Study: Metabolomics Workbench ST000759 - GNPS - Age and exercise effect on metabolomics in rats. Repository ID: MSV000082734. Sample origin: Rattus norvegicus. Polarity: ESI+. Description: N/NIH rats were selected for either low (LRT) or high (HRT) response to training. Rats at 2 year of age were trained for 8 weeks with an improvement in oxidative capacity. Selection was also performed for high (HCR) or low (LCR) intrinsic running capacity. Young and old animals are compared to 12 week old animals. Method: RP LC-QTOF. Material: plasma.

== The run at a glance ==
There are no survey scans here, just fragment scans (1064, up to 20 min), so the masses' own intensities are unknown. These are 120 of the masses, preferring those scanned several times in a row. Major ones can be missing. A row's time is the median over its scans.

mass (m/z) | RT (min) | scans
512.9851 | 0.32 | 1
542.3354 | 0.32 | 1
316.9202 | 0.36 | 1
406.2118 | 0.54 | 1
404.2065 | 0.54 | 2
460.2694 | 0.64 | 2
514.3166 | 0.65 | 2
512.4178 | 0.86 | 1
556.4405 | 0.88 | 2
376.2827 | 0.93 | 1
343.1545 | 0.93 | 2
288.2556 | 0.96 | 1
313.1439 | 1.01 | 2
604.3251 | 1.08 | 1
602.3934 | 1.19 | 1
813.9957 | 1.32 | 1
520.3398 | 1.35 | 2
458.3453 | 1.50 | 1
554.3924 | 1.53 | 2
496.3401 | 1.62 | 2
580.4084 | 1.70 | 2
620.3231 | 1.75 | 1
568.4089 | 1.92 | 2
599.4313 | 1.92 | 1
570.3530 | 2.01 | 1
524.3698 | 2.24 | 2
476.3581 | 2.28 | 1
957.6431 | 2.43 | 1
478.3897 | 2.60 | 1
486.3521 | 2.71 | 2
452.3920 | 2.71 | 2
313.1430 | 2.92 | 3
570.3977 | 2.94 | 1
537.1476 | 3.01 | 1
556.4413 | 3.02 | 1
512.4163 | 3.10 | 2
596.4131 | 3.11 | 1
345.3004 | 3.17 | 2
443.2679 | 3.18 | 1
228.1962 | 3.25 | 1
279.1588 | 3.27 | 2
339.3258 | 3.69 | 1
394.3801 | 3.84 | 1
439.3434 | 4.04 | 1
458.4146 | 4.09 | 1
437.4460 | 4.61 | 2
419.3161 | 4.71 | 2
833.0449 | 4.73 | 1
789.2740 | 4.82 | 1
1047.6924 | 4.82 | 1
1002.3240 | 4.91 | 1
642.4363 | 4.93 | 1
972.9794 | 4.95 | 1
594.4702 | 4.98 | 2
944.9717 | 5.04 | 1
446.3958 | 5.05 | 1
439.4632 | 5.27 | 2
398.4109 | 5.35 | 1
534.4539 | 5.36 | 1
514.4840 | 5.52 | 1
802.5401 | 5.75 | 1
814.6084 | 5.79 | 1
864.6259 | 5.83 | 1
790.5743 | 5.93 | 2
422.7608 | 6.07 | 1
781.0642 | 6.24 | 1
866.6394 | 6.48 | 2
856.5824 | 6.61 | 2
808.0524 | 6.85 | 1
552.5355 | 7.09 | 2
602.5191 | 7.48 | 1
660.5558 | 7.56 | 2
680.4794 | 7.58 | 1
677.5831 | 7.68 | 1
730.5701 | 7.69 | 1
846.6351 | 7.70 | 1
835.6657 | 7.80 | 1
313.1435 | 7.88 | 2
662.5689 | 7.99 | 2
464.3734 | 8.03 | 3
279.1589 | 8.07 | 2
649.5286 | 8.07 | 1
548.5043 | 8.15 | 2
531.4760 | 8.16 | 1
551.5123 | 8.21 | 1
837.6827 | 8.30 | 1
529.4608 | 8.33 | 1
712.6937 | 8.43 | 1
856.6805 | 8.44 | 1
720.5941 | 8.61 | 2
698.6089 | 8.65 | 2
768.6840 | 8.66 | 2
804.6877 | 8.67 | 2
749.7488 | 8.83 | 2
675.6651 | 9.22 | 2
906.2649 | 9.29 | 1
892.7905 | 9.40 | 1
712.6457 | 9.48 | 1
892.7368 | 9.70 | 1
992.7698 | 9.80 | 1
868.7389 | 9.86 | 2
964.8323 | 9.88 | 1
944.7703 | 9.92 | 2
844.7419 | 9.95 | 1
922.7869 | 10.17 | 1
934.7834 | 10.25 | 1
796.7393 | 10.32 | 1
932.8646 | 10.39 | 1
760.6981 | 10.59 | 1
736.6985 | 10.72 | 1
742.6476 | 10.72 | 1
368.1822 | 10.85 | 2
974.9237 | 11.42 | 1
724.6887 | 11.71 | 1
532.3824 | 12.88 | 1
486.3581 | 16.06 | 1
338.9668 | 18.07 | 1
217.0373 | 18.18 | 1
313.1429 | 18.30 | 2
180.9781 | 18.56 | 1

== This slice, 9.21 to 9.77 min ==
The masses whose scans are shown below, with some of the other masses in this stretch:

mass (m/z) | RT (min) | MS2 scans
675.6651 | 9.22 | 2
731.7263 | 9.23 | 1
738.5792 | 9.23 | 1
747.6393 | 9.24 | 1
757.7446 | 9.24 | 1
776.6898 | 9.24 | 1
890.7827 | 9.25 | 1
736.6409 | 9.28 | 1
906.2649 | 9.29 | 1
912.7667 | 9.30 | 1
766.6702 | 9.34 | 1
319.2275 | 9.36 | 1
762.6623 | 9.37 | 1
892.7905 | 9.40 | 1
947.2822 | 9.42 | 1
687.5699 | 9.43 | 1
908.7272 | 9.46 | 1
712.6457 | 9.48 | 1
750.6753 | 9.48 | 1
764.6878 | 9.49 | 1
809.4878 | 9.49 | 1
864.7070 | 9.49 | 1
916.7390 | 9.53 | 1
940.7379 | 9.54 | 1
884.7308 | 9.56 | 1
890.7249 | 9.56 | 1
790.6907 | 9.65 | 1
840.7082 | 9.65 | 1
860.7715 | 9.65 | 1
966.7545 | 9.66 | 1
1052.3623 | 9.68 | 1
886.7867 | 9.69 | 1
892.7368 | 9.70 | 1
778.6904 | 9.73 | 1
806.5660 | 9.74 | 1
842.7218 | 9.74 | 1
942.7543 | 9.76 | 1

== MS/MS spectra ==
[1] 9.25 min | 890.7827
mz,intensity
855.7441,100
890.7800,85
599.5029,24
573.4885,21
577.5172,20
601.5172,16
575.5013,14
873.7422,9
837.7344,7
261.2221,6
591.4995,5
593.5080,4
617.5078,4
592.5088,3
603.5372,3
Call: C55H104NO7+; most likely C55H100O7 as [M+NH4]+. No structure assigned. Confidence 0.99. Likely class: Glycerolipids.
Annotated peaks: 261.2221: C18H29O+; 573.4885: C37H65O4+; 575.5013: C37H67O4+; 577.5172: C37H69O4+; 591.4995: C37H67O5+; 601.5172: C39H69O4+; 837.7344: C55H97O5+; 855.7441: C55H99O6+; 890.7800: C55H104NO7+ precursor

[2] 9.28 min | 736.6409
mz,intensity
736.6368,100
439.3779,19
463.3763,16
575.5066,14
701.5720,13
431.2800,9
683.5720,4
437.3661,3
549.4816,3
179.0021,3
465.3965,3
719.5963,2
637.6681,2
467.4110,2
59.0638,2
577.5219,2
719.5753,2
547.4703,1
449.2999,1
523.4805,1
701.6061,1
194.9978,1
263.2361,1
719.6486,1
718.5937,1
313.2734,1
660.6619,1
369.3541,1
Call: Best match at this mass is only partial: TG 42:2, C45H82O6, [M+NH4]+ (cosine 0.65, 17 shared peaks). No confident formula.

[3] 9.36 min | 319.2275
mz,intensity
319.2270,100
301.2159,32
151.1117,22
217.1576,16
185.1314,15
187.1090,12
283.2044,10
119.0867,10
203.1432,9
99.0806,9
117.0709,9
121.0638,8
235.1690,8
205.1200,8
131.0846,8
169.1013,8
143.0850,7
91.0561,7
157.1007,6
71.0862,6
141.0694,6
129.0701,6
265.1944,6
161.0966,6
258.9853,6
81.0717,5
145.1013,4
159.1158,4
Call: Composition C20H31O3+; not identified further. Confidence 1.00.
Annotated peaks: 71.0862: C5H11+; 99.0806: C6H11O+; 117.0709: C9H9+; 119.0867: C9H11+; 121.0638: C8H9O+; 129.0701: C10H9+; 131.0846: C10H11+; 141.0694: C11H9+; 143.0850: C11H11+; 145.1013: C11H13+; 151.1117: C10H15O+; 157.1007: C12H13+; 161.0966: C11H13O+; 169.1013: C13H13+; 185.1314: C14H17+; 203.1432: C14H19O+; 217.1576: C15H21O+; 235.1690: C15H23O2+; 265.1944: C20H25+; 283.2044: C20H27O+; 301.2159: C20H29O2+; 319.2270: C20H31O3+ precursor

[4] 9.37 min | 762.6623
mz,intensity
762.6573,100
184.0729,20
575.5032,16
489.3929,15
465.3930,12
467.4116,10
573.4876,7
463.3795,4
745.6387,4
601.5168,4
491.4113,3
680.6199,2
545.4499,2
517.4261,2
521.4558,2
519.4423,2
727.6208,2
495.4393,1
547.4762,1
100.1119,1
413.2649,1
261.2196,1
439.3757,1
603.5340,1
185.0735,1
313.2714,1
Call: [M+NH4]+ of TG 44:3, C47H84O6 (rule-based lipid annotation).
Annotated peaks: 100.1119: C6H14N+; 439.3757: C27H51O4+; 463.3795: C29H51O4+; 465.3930: C29H53O4+; 467.4116: C29H55O4+; 489.3929: C31H53O4+; 491.4113: C31H55O4+; 495.4393: C31H59O4+; 517.4261: C33H57O4+; 519.4423: C33H59O4+; 521.4558: C33H61O4+; 547.4762: C35H63O4+; 573.4876: C37H65O4+; 575.5032: C37H67O4+; 601.5168: C39H69O4+; 603.5340: C39H71O4+; 680.6199: C42H82NO5+; 727.6208: C47H83O5+; 745.6387: C47H85O6+; 762.6573: C47H88NO6+ precursor

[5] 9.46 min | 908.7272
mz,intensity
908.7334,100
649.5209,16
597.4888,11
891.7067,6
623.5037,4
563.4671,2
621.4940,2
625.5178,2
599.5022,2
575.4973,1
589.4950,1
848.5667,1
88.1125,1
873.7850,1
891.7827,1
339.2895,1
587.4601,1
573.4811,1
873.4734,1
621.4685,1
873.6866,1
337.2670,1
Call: C57H98NO7+; most likely C57H94O7 as [M+NH4]+. No structure assigned. This scan alone may not settle the call. Confidence 0.79.
Annotated peaks: 339.2895: C21H39O3+; 563.4671: C35H63O5+; 589.4950: C41H65O2+; 597.4888: C39H65O4+; 599.5022: C39H67O4+; 621.4940: C37H67NO6+•; 623.5037: C41H67O4+; 625.5178: C41H69O4+; 649.5209: C43H69O4+; 891.7067: C57H95O7+; 908.7334: C57H98NO7+ precursor

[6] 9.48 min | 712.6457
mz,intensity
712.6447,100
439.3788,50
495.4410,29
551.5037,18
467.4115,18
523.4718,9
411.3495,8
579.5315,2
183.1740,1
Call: Level 3: TG 40:0 | C43H82O6 | [M+NH4]+. Only the total of carbons and double bonds is known.
Annotated peaks: 411.3495: C25H47O4+; 439.3788: C27H51O4+; 467.4115: C29H55O4+; 495.4410: C31H59O4+; 523.4718: C33H63O4+; 551.5037: C35H67O4+; 579.5315: C37H71O4+; 712.6447: C43H86NO6+ precursor

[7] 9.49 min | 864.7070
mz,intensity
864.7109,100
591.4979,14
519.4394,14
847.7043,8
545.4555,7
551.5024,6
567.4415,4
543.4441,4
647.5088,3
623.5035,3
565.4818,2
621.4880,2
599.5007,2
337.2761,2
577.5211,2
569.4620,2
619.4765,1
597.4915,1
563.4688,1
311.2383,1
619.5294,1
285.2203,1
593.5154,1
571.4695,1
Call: Composition C55H94NO6+; not identified further. Confidence 0.99.
Annotated peaks: 311.2383: C22H31O+; 337.2761: C21H37O3+; 519.4394: C33H59O4+; 545.4555: C35H61O4+; 551.5024: C35H67O4+; 563.4688: C35H63O5+; 565.4818: C35H65O5+; 567.4415: C37H59O4+; 577.5211: C37H69O4+; 591.4979: C37H67O5+; 597.4915: C39H65O4+; 599.5007: C39H67O4+; 619.4765: C41H63O4+; 619.5294: C39H71O5+; 621.4880: C41H65O4+; 623.5035: C41H67O4+; 647.5088: C43H67O4+; 847.7043: C55H93NO5+•; 864.7109: C55H94NO6+ precursor

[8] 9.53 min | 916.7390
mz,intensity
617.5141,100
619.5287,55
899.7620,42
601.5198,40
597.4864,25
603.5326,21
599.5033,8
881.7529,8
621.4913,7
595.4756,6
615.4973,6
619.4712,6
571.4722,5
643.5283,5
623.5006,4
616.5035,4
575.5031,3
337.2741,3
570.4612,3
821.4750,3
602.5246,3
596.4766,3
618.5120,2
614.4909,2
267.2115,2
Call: Best ion formula, uncertain: C59H98NO6+.
Annotated peaks: 571.4722: C37H63O4+; 597.4864: C39H65O4+; 599.5033: C39H67O4+; 601.5198: C39H69O4+; 603.5326: C39H71O4+; 615.4973: C39H67O5+; 617.5141: C39H69O5+; 619.4712: C41H63O4+; 619.5287: C39H71O5+; 621.4913: C41H65O4+; 643.5283: C41H71O5+

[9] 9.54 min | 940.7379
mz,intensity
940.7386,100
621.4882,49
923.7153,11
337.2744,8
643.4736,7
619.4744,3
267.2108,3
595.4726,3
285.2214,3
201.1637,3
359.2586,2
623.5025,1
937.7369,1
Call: triacylglycerol; TG 58:12; C61H94O6; [M+NH4]+. Only the total of carbons and double bonds is known.
Annotated peaks: 201.1637: C15H21+; 267.2108: C20H27+; 285.2214: C20H29O+; 337.2744: C21H37O3+; 595.4726: C39H63O4+; 619.4744: C41H63O4+; 621.4882: C41H65O4+; 643.4736: C43H63O4+; 923.7153: C61H95O6+; 940.7386: C61H98NO6+ precursor

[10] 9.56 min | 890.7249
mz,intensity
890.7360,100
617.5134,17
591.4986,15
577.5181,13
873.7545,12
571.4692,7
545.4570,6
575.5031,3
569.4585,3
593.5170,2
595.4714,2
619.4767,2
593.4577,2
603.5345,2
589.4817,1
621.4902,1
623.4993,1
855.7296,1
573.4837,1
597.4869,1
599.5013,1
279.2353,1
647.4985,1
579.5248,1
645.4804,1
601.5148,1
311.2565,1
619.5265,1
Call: Best ion formula, uncertain: C57H96NO6+.
Annotated peaks: 545.4570: C35H61O4+; 569.4585: C37H61O4+; 571.4692: C37H63O4+; 575.5031: C37H67O4+; 577.5181: C37H69O4+; 589.4817: C37H65O5+; 591.4986: C37H67O5+; 593.4577: C39H61O4+; 593.5170: C37H69O5+; 595.4714: C39H63O4+; 597.4869: C39H65O4+; 599.5013: C39H67O4+; 603.5345: C39H71O4+; 617.5134: C39H69O5+; 619.4767: C41H63O4+; 621.4902: C41H65O4+

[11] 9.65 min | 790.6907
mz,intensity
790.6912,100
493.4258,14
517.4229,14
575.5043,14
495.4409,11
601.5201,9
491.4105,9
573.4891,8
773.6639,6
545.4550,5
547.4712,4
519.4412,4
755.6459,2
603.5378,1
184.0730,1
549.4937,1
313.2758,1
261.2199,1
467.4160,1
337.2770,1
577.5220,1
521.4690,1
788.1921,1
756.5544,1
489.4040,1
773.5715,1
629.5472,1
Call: triacylglycerol; TG 46:3; C49H88O6; [M+NH4]+.
Annotated peaks: 261.2199: C18H29O+; 313.2758: C19H37O3+; 491.4105: C31H55O4+; 493.4258: C31H57O4+; 495.4409: C31H59O4+; 517.4229: C33H57O4+; 519.4412: C33H59O4+; 545.4550: C35H61O4+; 547.4712: C35H63O4+; 573.4891: C37H65O4+; 575.5043: C37H67O4+; 577.5220: C37H69O4+; 601.5201: C39H69O4+; 603.5378: C39H71O4+; 773.6639: C49H89O6+; 790.6912: C49H92NO6+ precursor

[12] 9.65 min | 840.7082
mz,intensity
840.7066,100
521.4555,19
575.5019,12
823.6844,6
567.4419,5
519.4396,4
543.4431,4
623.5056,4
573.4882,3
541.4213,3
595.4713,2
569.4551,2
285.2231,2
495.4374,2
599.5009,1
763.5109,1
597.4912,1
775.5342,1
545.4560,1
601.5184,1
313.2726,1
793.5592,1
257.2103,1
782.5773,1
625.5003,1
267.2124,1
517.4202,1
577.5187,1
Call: Level 3: TG 50:6 | C53H90O6 | [M+NH4]+.
Annotated peaks: 285.2231: C20H29O+; 313.2726: C19H37O3+; 519.4396: C33H59O4+; 521.4555: C33H61O4+; 543.4431: C35H59O4+; 545.4560: C35H61O4+; 567.4419: C37H59O4+; 569.4551: C37H61O4+; 573.4882: C37H65O4+; 575.5019: C37H67O4+; 595.4713: C39H63O4+; 597.4912: C39H65O4+; 599.5009: C39H67O4+; 601.5184: C39H69O4+; 623.5056: C41H67O4+; 823.6844: C53H91O6+; 840.7066: C53H94NO6+ precursor

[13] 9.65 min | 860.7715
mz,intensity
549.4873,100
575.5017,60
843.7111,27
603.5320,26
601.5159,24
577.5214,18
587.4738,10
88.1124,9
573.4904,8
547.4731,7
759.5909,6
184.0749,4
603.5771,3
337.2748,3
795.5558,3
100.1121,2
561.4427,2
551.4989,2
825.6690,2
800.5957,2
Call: [M+NH4]+ of TG 51:3, C54H98O6 (rule-based lipid annotation).
Annotated peaks: 88.1124: C5H14N+; 547.4731: C35H63O4+; 549.4873: C35H65O4+; 573.4904: C37H65O4+; 575.5017: C37H67O4+; 577.5214: C37H69O4+; 601.5159: C39H69O4+; 603.5320: C39H71O4+

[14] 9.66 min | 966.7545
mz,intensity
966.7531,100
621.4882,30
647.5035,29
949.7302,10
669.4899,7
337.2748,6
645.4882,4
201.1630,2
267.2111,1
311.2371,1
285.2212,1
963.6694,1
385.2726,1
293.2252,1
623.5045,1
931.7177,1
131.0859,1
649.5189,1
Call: [M+NH4]+ of TG 60:13, C63H96O6 (rule-based lipid annotation). Only the total of carbons and double bonds is known.
Annotated peaks: 201.1630: C15H21+; 267.2111: C20H27+; 285.2212: C20H29O+; 311.2371: C22H31O+; 337.2748: C21H37O3+; 621.4882: C41H65O4+; 645.4882: C43H65O4+; 647.5035: C43H67O4+; 669.4899: C45H65O4+; 949.7302: C63H97O6+; 966.7531: C63H100NO6+ precursor

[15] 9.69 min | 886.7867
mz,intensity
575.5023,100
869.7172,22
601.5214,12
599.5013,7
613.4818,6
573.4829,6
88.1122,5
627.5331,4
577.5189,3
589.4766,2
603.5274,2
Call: triacylglycerol; TG 53:4; C56H100O6; [M+NH4]+.
Annotated peaks: 88.1122: C5H14N+; 575.5023: C37H67O4+; 599.5013: C39H67O4+; 601.5214: C39H69O4+; 627.5331: C41H71O4+

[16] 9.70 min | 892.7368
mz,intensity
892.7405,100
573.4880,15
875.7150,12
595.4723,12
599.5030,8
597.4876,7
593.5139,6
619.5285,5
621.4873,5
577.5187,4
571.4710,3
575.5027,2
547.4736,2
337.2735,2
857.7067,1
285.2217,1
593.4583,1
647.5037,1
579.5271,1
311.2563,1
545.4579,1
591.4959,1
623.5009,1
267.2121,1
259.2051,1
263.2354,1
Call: Lipid: TG 54:8 (C57H94O6, [M+NH4]+).
Annotated peaks: 285.2217: C20H29O+; 311.2563: C19H35O3+; 337.2735: C21H37O3+; 545.4579: C35H61O4+; 547.4736: C35H63O4+; 571.4710: C37H63O4+; 573.4880: C37H65O4+; 575.5027: C37H67O4+; 577.5187: C37H69O4+; 591.4959: C37H67O5+; 593.4583: C39H61O4+; 593.5139: C37H69O5+; 595.4723: C39H63O4+; 597.4876: C39H65O4+; 599.5030: C39H67O4+; 619.5285: C39H71O5+; 621.4873: C41H65O4+; 647.5037: C43H67O4+; 857.7067: C57H93O5+; 875.7150: C57H95O6+; 892.7405: C57H98NO6+ precursor

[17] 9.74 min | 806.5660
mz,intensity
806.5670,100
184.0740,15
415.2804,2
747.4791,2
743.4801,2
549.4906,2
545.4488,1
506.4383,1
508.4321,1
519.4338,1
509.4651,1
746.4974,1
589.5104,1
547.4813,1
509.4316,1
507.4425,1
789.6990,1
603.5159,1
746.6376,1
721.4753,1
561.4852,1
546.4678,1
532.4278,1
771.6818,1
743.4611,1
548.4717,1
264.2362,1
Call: Lipid: PC 38:6 (C46H80NO8P, [M+H]+).
Annotated peaks: 184.0740: C5H15NO4P+; 415.2804: C19H44O7P+; 506.4383: C35H56NO+; 507.4425: C32H59O4+; 549.4906: C35H65O4+; 561.4852: C36H65O4+; 806.5670: C46H81NO8P+ precursor

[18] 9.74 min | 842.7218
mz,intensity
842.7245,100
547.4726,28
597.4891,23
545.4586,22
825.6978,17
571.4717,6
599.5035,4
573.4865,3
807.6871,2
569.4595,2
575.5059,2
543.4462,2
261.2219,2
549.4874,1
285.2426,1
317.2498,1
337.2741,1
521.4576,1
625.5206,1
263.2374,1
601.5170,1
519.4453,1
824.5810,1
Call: triacylglycerol; TG 50:5; C53H92O6; [M+NH4]+. Only the total of carbons and double bonds is known.
Annotated peaks: 261.2219: C18H29O+; 545.4586: C35H61O4+; 547.4726: C35H63O4+; 549.4874: C35H65O4+; 569.4595: C37H61O4+; 571.4717: C37H63O4+; 573.4865: C37H65O4+; 575.5059: C37H67O4+; 597.4891: C39H65O4+; 599.5035: C39H67O4+; 807.6871: C53H91O5+; 825.6978: C53H93O6+; 842.7245: C53H96NO6+ precursor

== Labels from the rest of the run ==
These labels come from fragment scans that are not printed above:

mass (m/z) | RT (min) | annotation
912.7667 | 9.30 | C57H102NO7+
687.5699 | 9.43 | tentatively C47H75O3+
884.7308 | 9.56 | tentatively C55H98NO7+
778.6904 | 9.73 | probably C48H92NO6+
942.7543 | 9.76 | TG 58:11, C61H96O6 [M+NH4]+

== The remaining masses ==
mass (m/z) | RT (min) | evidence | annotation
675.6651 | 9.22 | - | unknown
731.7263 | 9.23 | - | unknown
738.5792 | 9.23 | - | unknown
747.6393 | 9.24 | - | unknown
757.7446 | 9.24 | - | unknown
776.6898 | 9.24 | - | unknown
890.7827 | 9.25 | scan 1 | probably C55H100O7 [M+NH4]+
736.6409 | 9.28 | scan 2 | unknown
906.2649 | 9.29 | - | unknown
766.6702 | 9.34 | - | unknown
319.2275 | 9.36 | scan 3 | C20H31O3+
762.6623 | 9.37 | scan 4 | TG 44:3, C47H84O6 [M+NH4]+
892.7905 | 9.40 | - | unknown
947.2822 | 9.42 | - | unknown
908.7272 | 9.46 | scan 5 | probably C57H94O7 [M+NH4]+
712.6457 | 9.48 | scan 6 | TG 40:0, C43H82O6 [M+NH4]+
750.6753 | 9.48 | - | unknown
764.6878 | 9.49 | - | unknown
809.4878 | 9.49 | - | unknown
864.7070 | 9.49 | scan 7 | C55H94NO6+
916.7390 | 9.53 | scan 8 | tentatively C59H98NO6+
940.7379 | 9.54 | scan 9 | TG 58:12, C61H94O6 [M+NH4]+
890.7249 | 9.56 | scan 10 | tentatively C57H96NO6+
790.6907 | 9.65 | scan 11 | TG 46:3, C49H88O6 [M+NH4]+
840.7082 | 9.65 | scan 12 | TG 50:6, C53H90O6 [M+NH4]+
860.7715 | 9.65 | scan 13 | TG 51:3, C54H98O6 [M+NH4]+
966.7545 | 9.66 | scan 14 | TG 60:13, C63H96O6 [M+NH4]+
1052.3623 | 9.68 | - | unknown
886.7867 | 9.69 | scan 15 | TG 53:4, C56H100O6 [M+NH4]+
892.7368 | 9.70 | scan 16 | TG 54:8, C57H94O6 [M+NH4]+
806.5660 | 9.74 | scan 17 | PC 38:6, C46H80NO8P [M+H]+
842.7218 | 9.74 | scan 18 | TG 50:5, C53H92O6 [M+NH4]+